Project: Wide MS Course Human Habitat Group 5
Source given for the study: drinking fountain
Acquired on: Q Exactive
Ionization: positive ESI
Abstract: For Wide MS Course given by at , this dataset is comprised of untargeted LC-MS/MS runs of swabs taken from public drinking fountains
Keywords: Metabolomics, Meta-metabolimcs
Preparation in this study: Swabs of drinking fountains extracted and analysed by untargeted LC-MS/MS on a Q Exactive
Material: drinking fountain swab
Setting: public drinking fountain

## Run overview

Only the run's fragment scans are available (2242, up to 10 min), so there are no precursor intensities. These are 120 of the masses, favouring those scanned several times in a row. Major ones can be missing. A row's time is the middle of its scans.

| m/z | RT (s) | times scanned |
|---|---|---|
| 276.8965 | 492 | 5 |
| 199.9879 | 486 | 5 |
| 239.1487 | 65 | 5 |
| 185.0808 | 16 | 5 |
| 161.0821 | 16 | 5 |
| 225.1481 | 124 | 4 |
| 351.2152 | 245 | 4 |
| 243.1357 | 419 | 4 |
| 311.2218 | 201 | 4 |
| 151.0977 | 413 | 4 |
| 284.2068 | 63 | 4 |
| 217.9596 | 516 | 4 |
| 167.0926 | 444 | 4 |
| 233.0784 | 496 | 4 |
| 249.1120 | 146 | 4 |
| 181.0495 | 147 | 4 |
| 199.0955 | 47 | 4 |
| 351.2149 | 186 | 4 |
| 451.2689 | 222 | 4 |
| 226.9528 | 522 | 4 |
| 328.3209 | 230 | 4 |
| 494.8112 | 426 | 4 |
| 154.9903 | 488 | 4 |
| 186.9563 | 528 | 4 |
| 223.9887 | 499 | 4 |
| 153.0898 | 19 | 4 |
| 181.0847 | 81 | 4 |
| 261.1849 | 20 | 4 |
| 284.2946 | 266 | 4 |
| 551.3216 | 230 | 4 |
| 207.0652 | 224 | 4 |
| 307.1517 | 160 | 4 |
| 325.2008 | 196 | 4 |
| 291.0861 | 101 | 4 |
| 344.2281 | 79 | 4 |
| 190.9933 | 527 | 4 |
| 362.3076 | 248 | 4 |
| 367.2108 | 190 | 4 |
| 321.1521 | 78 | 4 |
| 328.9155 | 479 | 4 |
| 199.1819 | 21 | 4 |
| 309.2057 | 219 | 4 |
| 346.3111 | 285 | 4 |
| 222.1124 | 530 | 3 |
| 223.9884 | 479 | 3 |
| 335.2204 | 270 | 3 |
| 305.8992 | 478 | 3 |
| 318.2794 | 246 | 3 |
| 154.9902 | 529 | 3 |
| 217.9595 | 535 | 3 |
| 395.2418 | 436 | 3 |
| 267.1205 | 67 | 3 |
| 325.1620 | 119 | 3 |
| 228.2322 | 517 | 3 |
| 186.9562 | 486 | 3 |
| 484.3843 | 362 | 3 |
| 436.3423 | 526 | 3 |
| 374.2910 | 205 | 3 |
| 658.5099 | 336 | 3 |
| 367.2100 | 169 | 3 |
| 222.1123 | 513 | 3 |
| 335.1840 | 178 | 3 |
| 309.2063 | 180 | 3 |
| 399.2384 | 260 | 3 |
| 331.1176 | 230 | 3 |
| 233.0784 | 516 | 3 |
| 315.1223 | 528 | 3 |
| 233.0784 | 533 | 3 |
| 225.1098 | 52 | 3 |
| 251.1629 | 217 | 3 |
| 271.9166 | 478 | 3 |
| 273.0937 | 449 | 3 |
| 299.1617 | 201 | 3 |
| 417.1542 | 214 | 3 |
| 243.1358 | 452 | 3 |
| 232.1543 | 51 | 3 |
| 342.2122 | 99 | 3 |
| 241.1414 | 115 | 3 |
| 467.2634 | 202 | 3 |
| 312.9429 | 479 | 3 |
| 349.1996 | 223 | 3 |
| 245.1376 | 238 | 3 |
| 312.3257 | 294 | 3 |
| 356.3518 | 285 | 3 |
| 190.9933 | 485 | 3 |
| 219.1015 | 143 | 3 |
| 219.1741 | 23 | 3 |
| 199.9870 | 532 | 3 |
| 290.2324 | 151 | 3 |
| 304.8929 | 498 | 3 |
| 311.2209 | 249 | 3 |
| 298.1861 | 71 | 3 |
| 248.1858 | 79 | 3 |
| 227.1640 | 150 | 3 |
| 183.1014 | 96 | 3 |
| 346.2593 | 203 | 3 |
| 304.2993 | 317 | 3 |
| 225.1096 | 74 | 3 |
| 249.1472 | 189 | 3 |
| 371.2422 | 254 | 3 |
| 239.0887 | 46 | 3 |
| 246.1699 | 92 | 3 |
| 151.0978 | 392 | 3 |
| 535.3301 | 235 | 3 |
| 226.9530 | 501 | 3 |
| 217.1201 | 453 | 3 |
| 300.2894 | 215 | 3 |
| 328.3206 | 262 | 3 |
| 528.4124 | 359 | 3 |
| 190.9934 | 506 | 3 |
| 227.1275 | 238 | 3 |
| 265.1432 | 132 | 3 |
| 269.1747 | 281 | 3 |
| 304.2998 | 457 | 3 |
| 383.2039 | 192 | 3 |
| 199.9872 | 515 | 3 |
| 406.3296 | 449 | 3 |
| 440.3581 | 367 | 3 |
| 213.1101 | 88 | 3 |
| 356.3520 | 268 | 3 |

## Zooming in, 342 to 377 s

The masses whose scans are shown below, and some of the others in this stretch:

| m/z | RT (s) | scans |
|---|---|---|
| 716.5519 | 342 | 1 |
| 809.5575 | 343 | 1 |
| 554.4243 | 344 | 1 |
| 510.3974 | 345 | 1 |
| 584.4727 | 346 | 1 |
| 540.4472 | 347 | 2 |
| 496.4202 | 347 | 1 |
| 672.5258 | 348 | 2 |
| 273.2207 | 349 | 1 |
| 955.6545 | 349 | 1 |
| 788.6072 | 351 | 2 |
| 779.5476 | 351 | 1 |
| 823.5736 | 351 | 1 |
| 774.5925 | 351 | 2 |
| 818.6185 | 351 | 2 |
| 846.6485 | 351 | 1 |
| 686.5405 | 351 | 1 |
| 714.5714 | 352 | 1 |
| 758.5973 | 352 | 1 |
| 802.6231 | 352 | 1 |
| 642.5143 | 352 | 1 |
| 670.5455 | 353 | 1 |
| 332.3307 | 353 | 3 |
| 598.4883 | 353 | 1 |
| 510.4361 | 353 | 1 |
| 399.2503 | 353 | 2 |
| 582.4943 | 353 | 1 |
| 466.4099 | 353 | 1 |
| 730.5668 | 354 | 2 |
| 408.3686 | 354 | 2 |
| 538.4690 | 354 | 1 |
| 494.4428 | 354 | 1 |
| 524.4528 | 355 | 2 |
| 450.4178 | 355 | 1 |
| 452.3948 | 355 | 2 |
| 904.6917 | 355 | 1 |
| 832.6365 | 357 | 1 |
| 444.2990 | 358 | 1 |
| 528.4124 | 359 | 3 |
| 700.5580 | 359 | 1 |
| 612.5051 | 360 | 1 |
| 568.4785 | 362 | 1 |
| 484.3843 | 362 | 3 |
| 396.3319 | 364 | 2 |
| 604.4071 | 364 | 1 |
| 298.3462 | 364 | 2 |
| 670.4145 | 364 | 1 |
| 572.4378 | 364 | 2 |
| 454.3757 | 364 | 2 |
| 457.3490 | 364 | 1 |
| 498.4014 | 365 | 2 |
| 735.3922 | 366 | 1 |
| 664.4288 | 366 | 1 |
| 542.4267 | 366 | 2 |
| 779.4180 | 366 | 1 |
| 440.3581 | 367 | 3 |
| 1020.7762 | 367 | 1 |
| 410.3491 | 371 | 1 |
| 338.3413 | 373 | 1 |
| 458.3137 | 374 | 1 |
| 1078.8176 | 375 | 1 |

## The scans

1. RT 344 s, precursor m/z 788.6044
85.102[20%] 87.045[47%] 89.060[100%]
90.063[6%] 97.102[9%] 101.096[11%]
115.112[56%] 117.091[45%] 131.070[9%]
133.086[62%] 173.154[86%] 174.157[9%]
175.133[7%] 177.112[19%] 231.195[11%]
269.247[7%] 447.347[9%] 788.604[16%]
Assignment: Ion C40H86NO13+, likely [M+NH4]+ of C40H82O13; structure open. This scan alone may not settle the call.
Structure candidates for C40H82O13 [M+NH4]+, most likely first: CCCCOCC(C)OCC(C)OCC(C)OCC(C)OCC(C)OCC(C)OCC(C)OCC(C)OCC(C)OCC(C)OCC(C)OCC(C)O: 35%; CCCCOC(C)COC(C)COC(C)COC(C)COC(C)COC(C)COC(C)COC(C)COC(C)COC(C)COC(C)COC(C)CO: 11%; none of these: 54%
Peak assignments: 788.604 = precursor; 269.247 = C17H33O2+; 231.195 = C13H27O3+; 177.112 = C8H17O4+; 175.133 = C9H19O3+; 173.154 = C10H21O2+; 133.086 = C6H13O3+; 131.070 = C6H11O3+; 117.091 = C6H13O2+; 115.112 = C7H15O+; 101.096 = C6H13O+; 97.102 = C7H13+; 89.060 = C4H9O2+; 87.045 = C4H7O2+; 85.102 = C6H13+

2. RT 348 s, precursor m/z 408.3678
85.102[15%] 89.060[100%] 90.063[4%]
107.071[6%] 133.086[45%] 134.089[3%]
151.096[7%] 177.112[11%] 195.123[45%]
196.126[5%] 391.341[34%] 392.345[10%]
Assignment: Tentatively 2-[2-[2-(2-tetradecoxyethoxy)ethoxy]ethoxy]ethanol, CCCCCCCCCCCCCCOCCOCCOCCOCCO or a related isomer (C22H46O5, [M+NH4]+). Likely class: Organooxygen compounds.
Peak assignments: 391.341 = C22H47O5+ loss of NH3; 195.123 = C8H19O5+; 151.096 = C6H15O4+; 107.071 = C4H11O3+; 85.102 = C6H13+

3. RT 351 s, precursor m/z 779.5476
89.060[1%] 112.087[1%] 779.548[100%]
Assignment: Ion formula C39H80NaO13+; adduct and structure open. This ion alone may not settle the call.

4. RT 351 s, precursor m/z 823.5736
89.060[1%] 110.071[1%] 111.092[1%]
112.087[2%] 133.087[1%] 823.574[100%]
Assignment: Ion formula probably C41H84NaO14+. This ion alone may not settle the call.

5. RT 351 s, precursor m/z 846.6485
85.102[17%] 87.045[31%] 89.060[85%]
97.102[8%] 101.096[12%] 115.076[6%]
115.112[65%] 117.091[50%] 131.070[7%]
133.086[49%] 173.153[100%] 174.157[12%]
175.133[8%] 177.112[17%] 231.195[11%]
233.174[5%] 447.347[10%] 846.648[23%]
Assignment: Ion C43H92NO14+, likely [M+NH4]+ of C43H88O14; structure open. Likely class: Organooxygen compounds.
Structure candidates for C43H88O14 [M+NH4]+, most likely first: CCCCOC(C)COC(C)COC(C)COC(C)COC(C)COC(C)COC(C)COC(C)COC(C)COC(C)COC(C)COC(C)COC(C)CO: 5%; CCCCOCC(C)OCC(C)OCC(C)OCC(C)OCC(C)OCC(C)OCC(C)OCC(C)OCC(C)OCC(C)OCC(C)OCC(C)OCC(C)O (in silico): 4%; CCCCOCCCOCCCOCCCOCCCOCCCOCCCOCCCOCCCOCCCOCCCOCCCOCCCOCCCO: 3%; none of these: 88%
Peak assignments: 846.648 = precursor; 447.347 = C28H47O4+; 233.174 = C12H25O4+; 231.195 = C13H27O3+; 177.112 = C8H17O4+; 175.133 = C9H19O3+; 173.153 = C10H21O2+; 133.086 = C6H13O3+; 131.070 = C6H11O3+; 117.091 = C6H13O2+; 115.112 = C7H15O+; 115.076 = C6H11O2+; 101.096 = C6H13O+; 97.102 = C7H13+; 89.060 = C4H9O2+; 87.045 = C4H7O2+; 85.102 = C6H13+

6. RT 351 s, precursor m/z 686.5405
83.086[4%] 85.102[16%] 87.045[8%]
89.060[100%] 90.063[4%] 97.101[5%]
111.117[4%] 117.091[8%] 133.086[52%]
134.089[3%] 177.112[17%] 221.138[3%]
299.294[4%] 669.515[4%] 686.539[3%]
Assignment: Tentatively CCCCCCCCCCCCCCCOCCOCCOCCOCCOCCOCCOCCOCCOCCOCCO or a related isomer (C35H72O11, [M+NH4]+). Likely class: Organooxygen compounds.
Structure candidates for C35H72O11 [M+NH4]+, most likely first: CCCCCCCCCCCCCCCOCCOCCOCCOCCOCCOCCOCCOCCOCCOCCO: 40%; none of these: 60%
Peak assignments: 686.539 = precursor; 177.112 = C8H17O4+; 133.086 = C6H13O3+; 117.091 = C6H13O2+; 97.101 = C7H13+; 89.060 = C4H9O2+; 87.045 = C4H7O2+; 85.102 = C6H13+; 83.086 = C6H11+

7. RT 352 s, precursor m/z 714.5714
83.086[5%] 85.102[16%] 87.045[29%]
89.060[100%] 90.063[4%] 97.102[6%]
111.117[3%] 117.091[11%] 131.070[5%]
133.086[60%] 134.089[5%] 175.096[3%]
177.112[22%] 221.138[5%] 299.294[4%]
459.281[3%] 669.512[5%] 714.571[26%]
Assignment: Tentatively CCCCCCCCCCCCCCCCCOCCOCCOCCOCCOCCOCCOCCOCCOCCOCCO or a related isomer (C37H76O11, [M+NH4]+). Likely class: Organooxygen compounds.
Peak assignments: 714.571 = precursor; 131.070 = C6H11O3+; 117.091 = C6H13O2+; 97.102 = C7H13+; 87.045 = C4H7O2+; 85.102 = C6H13+; 83.086 = C6H11+

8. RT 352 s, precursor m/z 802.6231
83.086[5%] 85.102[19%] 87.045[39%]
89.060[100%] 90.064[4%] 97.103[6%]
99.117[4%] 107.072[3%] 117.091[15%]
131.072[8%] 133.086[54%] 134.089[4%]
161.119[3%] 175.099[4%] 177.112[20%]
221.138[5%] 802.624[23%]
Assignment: Tentatively CCCCCCCCCCCCCCCCCOCCOCCOCCOCCOCCOCCOCCOCCOCCOCCOCCOCCO or a related isomer (C41H84O13, [M+NH4]+). Likely class: Organooxygen compounds.
Peak assignments: 802.624 = precursor; 221.138 = C10H21O5+; 177.112 = C8H17O4+; 133.086 = C6H13O3+; 117.091 = C6H13O2+; 89.060 = C4H9O2+; 87.045 = C4H7O2+; 85.102 = C6H13+; 83.086 = C6H11+

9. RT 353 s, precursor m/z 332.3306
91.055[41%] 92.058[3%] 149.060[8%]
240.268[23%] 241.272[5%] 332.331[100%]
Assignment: Ion formula C23H42N+; adduct and structure open. Likely class: Benzene and substituted derivatives.
Peak assignments: 332.331 = precursor; 240.268 = C16H34N+ loss of C7H8; 91.055 = C7H7+

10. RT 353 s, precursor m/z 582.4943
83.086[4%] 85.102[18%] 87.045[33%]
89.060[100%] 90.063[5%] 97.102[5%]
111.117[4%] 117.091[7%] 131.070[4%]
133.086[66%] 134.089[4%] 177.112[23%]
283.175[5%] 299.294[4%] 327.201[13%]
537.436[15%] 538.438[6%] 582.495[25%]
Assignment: Ion C31H68NO8+, likely [M+NH4]+ of C31H64O8; structure open.
Structure candidates for C31H64O8 [M+NH4]+, most likely first: CCCCCCCCCCCCCCCCCOCCOCCOCCOCCOCCOCCOCCO: 46%; none of these: 54%
Peak assignments: 582.495 = precursor; 537.436 = C29H61O8+ loss of C2H7N; 327.201 = C14H31O8+; 299.294 = C19H39O2+; 283.175 = C12H27O7+; 131.070 = C6H11O3+; 117.091 = C6H13O2+; 97.102 = C7H13+; 87.045 = C4H7O2+; 85.102 = C6H13+; 83.086 = C6H11+

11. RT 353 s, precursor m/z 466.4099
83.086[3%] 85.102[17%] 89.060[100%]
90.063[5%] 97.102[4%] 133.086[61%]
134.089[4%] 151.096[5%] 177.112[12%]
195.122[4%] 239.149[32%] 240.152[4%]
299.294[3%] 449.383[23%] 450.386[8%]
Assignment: Tentatively CCCCCCCCCCCCCCCOCCOCCOCCOCCOCCO or a related isomer (C25H52O6, [M+NH4]+). Likely class: Organooxygen compounds.
Peak assignments: 449.383 = C25H53O6+ loss of NH3; 239.149 = C10H23O6+; 151.096 = C6H15O4+; 97.102 = C7H13+; 85.102 = C6H13+

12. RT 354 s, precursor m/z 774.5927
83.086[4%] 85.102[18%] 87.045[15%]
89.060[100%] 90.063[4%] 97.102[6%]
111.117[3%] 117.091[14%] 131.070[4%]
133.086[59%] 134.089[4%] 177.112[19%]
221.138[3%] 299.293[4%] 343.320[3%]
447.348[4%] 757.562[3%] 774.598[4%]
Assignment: Ion C39H84NO13+, likely [M+NH4]+ of C39H80O13; structure open. Likely class: Organooxygen compounds.
Structure candidates for C39H80O13 [M+NH4]+, most likely first: CCCCCCCCCCCCCCCOCCOCCOCCOCCOCCOCCOCCOCCOCCOCCOCCOCCO: 49%; none of these: 51%
Peak assignments: 774.598 = precursor; 299.293 = C19H39O2+; 177.112 = C8H17O4+; 133.086 = C6H13O3+; 131.070 = C6H11O3+; 117.091 = C6H13O2+; 97.102 = C7H13+; 89.060 = C4H9O2+; 87.045 = C4H7O2+; 85.102 = C6H13+; 83.086 = C6H11+

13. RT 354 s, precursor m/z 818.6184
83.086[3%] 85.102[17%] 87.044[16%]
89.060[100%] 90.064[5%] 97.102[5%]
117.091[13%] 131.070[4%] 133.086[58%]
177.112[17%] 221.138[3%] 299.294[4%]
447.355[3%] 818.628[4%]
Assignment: Tentatively CCCCCCCCCCCCCCCOCCOCCOCCOCCOCCOCCOCCOCCOCCOCCOCCOCCOCCO or a related isomer (C41H84O14, [M+NH4]+).
Peak assignments: 818.628 = precursor; 299.294 = C19H39O2+; 177.112 = C8H17O4+; 133.086 = C6H13O3+; 131.070 = C6H11O3+; 117.091 = C6H13O2+; 97.102 = C7H13+; 89.060 = C4H9O2+; 87.044 = C4H7O2+; 85.102 = C6H13+

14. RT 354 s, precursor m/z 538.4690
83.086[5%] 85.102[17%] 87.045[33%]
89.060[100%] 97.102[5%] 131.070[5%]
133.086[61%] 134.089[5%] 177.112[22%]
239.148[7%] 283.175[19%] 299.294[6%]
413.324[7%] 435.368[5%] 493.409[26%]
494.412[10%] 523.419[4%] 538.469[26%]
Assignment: Ion formula probably C29H64NO7+. The call may need more than this one scan.
Structure candidates for C29H60O7 [M+NH4]+, most likely first: CCCCCCCCCCCCCCOCC(C)OCC(C)OCC(C)OCCOCCOCCO: 22%; none of these: 78%
Peak assignments: 538.469 = precursor; 493.409 = C27H57O7+ loss of C2H7N; 435.368 = C24H51O6+; 283.175 = C12H27O7+; 239.148 = C10H23O6+; 131.070 = C6H11O3+; 97.102 = C7H13+; 87.045 = C4H7O2+; 85.102 = C6H13+; 83.086 = C6H11+

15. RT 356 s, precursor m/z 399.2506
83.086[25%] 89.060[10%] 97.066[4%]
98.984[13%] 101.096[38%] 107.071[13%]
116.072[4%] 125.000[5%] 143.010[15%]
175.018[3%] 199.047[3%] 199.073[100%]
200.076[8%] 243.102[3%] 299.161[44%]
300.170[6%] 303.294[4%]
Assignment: Formula C18H39O7P, ion [M+H]+. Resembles Tri(butoxyethyl)phosphate (CCCCOCCOP(=O)(OCCOCCCC)OCCOCCCC) but not peak for peak; possibly an isomer. Compound class: Organic phosphoric acids and derivatives.
Peak assignments: 299.161 = C12H28O6P+; 199.073 = C6H16O5P+; 143.010 = C2H8O5P+; 125.000 = C2H6O4P+; 101.096 = C6H13O+; 98.984 = H4O4P+; 83.086 = C6H11+

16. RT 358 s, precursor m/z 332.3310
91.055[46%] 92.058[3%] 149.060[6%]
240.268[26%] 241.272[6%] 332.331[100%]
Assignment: Ion formula C23H42N+; adduct and structure open. Likely class: Benzene and substituted derivatives.
Peak assignments: 332.331 = precursor; 240.268 = C16H34N+ loss of C7H8; 91.055 = C7H7+

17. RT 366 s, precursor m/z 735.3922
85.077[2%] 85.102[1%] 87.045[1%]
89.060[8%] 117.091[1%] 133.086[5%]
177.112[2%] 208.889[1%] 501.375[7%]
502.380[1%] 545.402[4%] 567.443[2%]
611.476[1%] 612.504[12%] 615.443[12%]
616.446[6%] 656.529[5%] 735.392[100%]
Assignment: By mass alone: 133.086 C6H13O3+, 117.091 C6H13O2+, 89.060 C4H9O2+, 87.045 C4H7O2+, 85.102 C6H13+, 85.077 C4H9N2+. Commonly read as 133.086 (polyethylene glycol unit), 89.060 (polyethylene glycol unit), though other structures fit.

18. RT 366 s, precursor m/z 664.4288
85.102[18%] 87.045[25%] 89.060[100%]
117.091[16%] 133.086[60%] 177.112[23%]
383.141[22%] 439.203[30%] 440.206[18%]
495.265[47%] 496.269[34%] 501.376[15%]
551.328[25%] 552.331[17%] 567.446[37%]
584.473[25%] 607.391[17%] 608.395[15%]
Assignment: Ion C30H66NO12S+, likely [M+NH4]+ of C30H62O12S; structure open. Likely class: Organic sulfuric acids and derivatives.
Structure candidates for C30H62O12S [M+NH4]+, most likely first: CCCCCCCCCCCCCCOCCOCCOCCOCCOCCOCCOCCOCCOS(=O)(=O)O: 50%; none of these: 50%
Peak assignments: 567.446 = C30H63O9+ loss of H3NO3S; 177.112 = C8H17O4+; 133.086 = C6H13O3+; 117.091 = C6H13O2+; 89.060 = C4H9O2+; 87.045 = C4H7O2+; 85.102 = C6H13+

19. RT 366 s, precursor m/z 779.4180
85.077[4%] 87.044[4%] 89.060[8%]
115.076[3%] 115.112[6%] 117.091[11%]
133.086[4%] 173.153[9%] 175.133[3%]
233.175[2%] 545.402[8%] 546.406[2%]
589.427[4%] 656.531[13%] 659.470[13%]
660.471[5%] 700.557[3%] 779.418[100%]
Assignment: By mass alone: 133.086 C6H13O3+, 117.091 C6H13O2+, 115.112 C7H15O+, 115.076 C6H11O2+, 89.060 C4H9O2+, 87.044 C4H7O2+, 85.077 C4H9N2+. Commonly read as 133.086 (polyethylene glycol unit), 89.060 (polyethylene glycol unit), though other structures fit.

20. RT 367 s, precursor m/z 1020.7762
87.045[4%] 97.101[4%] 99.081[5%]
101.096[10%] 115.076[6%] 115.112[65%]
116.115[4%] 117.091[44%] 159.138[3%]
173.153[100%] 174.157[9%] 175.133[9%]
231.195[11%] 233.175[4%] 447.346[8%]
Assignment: Ion formula probably C52H110NO17+.
Structure candidates for C52H106O17 [M+NH4]+, most likely first: CCCCOCC(C)OCC(C)OCC(C)OCC(C)OCC(C)OCC(C)OCC(C)OCC(C)OCC(C)OCC(C)OCC(C)OCC(C)OCC(C)OCC(C)OCC(C)OCC(C)O: 48%; none of these: 52%
Peak assignments: 447.346 = C28H47O4+; 231.195 = C13H27O3+; 175.133 = C9H19O3+; 173.153 = C10H21O2+; 117.091 = C6H13O2+; 115.112 = C7H15O+; 115.076 = C6H11O2+; 101.096 = C6H13O+; 99.081 = C6H11O+

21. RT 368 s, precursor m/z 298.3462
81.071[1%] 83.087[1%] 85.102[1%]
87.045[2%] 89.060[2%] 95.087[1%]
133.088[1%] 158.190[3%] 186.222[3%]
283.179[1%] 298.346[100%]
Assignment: Ion formula C20H44N+; adduct and structure open.

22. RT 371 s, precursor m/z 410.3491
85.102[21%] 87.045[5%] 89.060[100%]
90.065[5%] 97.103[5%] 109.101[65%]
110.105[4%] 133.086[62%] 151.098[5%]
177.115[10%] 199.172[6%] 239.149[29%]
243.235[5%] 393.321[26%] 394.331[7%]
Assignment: Tentatively 2-[2-[2-[2-(2-undecoxyethoxy)ethoxy]ethoxy]ethoxy]ethanol, CCCCCCCCCCCOCCOCCOCCOCCOCCO or a related isomer (C21H44O6, [M+NH4]+). Likely class: Organooxygen compounds.
Peak assignments: 393.321 = C21H45O6+ loss of NH3; 239.149 = C10H23O6+; 109.101 = C8H13+; 85.102 = C6H13+

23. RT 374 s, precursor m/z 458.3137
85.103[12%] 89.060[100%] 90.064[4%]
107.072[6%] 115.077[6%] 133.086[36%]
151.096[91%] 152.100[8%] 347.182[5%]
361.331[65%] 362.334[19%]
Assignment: [M+NH4]+ of C21H44O7S; probably 2-[2-(2-pentadecoxyethoxy)ethoxy]ethyl hydrogen sulfate, CCCCCCCCCCCCCCCOCCOCCOCCOS(=O)(=O)O or a near isomer. Likely class: Organic sulfuric acids and derivatives.
Peak assignments: 361.331 = C21H45O4+ loss of H3NO3S; 151.096 = C6H15O4+; 133.086 = C6H13O3+; 89.060 = C4H9O2+

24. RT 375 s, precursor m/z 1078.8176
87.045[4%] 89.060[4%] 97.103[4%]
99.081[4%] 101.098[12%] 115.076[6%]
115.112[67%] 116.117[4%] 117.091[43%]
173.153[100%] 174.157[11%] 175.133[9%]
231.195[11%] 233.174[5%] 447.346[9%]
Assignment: By mass alone: 173.153 C10H21O2+, 117.091 C6H13O2+, 115.112 C7H15O+, 115.076 C6H11O2+.

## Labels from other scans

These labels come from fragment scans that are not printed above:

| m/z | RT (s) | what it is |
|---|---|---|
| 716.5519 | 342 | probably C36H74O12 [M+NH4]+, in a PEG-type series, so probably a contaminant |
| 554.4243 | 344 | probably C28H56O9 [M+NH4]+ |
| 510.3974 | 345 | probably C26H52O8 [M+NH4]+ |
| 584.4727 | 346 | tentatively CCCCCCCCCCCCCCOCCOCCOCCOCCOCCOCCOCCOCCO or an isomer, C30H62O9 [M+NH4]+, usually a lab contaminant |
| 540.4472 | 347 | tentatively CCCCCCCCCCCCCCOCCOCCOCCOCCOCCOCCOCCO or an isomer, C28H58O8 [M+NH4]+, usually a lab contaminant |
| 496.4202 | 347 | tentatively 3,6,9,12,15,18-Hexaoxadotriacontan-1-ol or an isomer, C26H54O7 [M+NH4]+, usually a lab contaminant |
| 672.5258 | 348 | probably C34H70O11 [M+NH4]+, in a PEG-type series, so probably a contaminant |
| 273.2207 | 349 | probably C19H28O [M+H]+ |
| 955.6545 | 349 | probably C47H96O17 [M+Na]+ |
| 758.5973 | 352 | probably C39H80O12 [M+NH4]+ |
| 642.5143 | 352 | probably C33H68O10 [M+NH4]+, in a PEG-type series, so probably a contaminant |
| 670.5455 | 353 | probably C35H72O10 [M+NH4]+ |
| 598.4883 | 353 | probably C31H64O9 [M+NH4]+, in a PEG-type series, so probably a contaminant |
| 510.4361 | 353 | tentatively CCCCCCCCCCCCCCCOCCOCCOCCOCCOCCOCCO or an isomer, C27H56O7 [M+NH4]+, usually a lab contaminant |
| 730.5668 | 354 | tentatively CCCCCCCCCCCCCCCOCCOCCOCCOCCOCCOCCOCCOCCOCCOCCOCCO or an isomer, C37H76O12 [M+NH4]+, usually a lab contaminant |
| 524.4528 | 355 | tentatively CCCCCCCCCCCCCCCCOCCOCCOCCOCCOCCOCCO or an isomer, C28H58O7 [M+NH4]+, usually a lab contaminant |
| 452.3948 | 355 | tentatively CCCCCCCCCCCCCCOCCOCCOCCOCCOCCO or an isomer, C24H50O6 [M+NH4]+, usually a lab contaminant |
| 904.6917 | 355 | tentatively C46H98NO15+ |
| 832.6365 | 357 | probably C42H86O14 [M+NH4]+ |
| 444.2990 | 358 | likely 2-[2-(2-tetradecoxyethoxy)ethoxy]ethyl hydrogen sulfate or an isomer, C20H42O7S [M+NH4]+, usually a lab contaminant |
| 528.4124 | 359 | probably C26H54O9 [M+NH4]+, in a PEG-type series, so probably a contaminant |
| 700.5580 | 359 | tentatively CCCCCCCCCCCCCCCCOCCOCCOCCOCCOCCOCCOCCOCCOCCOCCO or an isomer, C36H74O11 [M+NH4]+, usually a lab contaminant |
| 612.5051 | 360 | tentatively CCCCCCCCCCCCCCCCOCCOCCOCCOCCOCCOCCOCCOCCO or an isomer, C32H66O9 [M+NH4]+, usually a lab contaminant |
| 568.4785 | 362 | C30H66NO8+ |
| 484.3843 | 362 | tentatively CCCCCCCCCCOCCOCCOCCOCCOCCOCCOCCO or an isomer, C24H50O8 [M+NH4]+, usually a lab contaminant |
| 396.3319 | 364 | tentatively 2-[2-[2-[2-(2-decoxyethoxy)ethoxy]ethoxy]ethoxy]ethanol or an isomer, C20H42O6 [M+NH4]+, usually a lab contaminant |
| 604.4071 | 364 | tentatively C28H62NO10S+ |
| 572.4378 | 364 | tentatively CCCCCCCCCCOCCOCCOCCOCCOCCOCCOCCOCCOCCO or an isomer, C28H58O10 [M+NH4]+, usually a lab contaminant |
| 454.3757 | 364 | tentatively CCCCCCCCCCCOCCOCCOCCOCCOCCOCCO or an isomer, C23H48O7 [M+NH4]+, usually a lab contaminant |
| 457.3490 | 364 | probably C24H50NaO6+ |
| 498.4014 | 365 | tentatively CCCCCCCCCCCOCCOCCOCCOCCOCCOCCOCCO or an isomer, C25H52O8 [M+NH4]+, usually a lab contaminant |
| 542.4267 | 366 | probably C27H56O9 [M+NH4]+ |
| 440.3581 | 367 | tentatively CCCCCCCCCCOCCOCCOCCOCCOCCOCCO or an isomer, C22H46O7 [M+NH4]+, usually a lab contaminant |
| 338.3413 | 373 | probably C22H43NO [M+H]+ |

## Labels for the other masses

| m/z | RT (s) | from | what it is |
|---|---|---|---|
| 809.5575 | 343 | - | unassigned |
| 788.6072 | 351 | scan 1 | probably C40H82O13 [M+NH4]+ |
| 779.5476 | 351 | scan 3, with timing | probably [M+Na]+ of the molecule that gives 774.5925 (C39H80O13), in a PEG-type series, so probably a contaminant |
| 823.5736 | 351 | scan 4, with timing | probably [M+Na]+ of the molecule that gives 818.6185 (C41H84O14), usually a lab contaminant |
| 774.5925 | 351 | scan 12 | probably C39H80O13 [M+NH4]+, in a PEG-type series, so probably a contaminant |
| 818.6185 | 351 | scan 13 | tentatively CCCCCCCCCCCCCCCOCCOCCOCCOCCOCCOCCOCCOCCOCCOCCOCCOCCOCCO or an isomer, C41H84O14 [M+NH4]+, usually a lab contaminant |
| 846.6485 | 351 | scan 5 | probably C43H88O14 [M+NH4]+ |
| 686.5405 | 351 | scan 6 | tentatively CCCCCCCCCCCCCCCOCCOCCOCCOCCOCCOCCOCCOCCOCCOCCO or an isomer, C35H72O11 [M+NH4]+, usually a lab contaminant |
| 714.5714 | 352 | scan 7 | tentatively CCCCCCCCCCCCCCCCCOCCOCCOCCOCCOCCOCCOCCOCCOCCOCCO or an isomer, C37H76O11 [M+NH4]+, usually a lab contaminant |
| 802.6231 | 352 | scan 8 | tentatively CCCCCCCCCCCCCCCCCOCCOCCOCCOCCOCCOCCOCCOCCOCCOCCOCCOCCO or an isomer, C41H84O13 [M+NH4]+, usually a lab contaminant |
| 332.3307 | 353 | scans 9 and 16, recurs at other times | C23H42N+ (perhaps background, or a peak's tail) |
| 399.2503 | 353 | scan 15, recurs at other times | tentatively Tri(butoxyethyl)phosphate or an isomer, C18H39O7P [M+H]+, usually a lab contaminant (perhaps background, or a peak's tail) |
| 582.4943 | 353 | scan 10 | probably C31H64O8 [M+NH4]+ |
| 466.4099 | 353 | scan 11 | tentatively CCCCCCCCCCCCCCCOCCOCCOCCOCCOCCO or an isomer, C25H52O6 [M+NH4]+, usually a lab contaminant |
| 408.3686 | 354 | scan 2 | tentatively 2-[2-[2-(2-tetradecoxyethoxy)ethoxy]ethoxy]ethanol or an isomer, C22H46O5 [M+NH4]+, usually a lab contaminant |
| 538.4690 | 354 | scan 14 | tentatively C29H64NO7+ |
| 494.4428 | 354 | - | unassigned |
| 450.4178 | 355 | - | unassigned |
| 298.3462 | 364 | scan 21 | probably C20H44N+ |
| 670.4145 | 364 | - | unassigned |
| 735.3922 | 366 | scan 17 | unassigned |
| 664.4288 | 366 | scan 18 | probably C30H62O12S [M+NH4]+ |
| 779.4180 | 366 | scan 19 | unassigned |
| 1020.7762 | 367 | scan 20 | tentatively C52H110NO17+ |
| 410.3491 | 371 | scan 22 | tentatively 2-[2-[2-[2-(2-undecoxyethoxy)ethoxy]ethoxy]ethoxy]ethanol or an isomer, C21H44O6 [M+NH4]+, usually a lab contaminant |
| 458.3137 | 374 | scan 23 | likely 2-[2-(2-pentadecoxyethoxy)ethoxy]ethyl hydrogen sulfate or an isomer, C21H44O7S [M+NH4]+, usually a lab contaminant |
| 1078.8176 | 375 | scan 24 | unassigned |

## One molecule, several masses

- At 351 s, 2 masses probably come from one molecule, C39H80O13, in a PEG-type series, so probably a contaminant: 774.5925 [M+NH4]+ and 779.5476 [M+Na]+.
- At 351 s, 2 masses probably come from one molecule, tentatively CCCCCCCCCCCCCCCOCCOCCOCCOCCOCCOCCOCCOCCOCCOCCOCCOCCOCCO or an isomer (C41H84O14), usually a lab contaminant: 818.6185 [M+NH4]+ and 823.5736 [M+Na]+.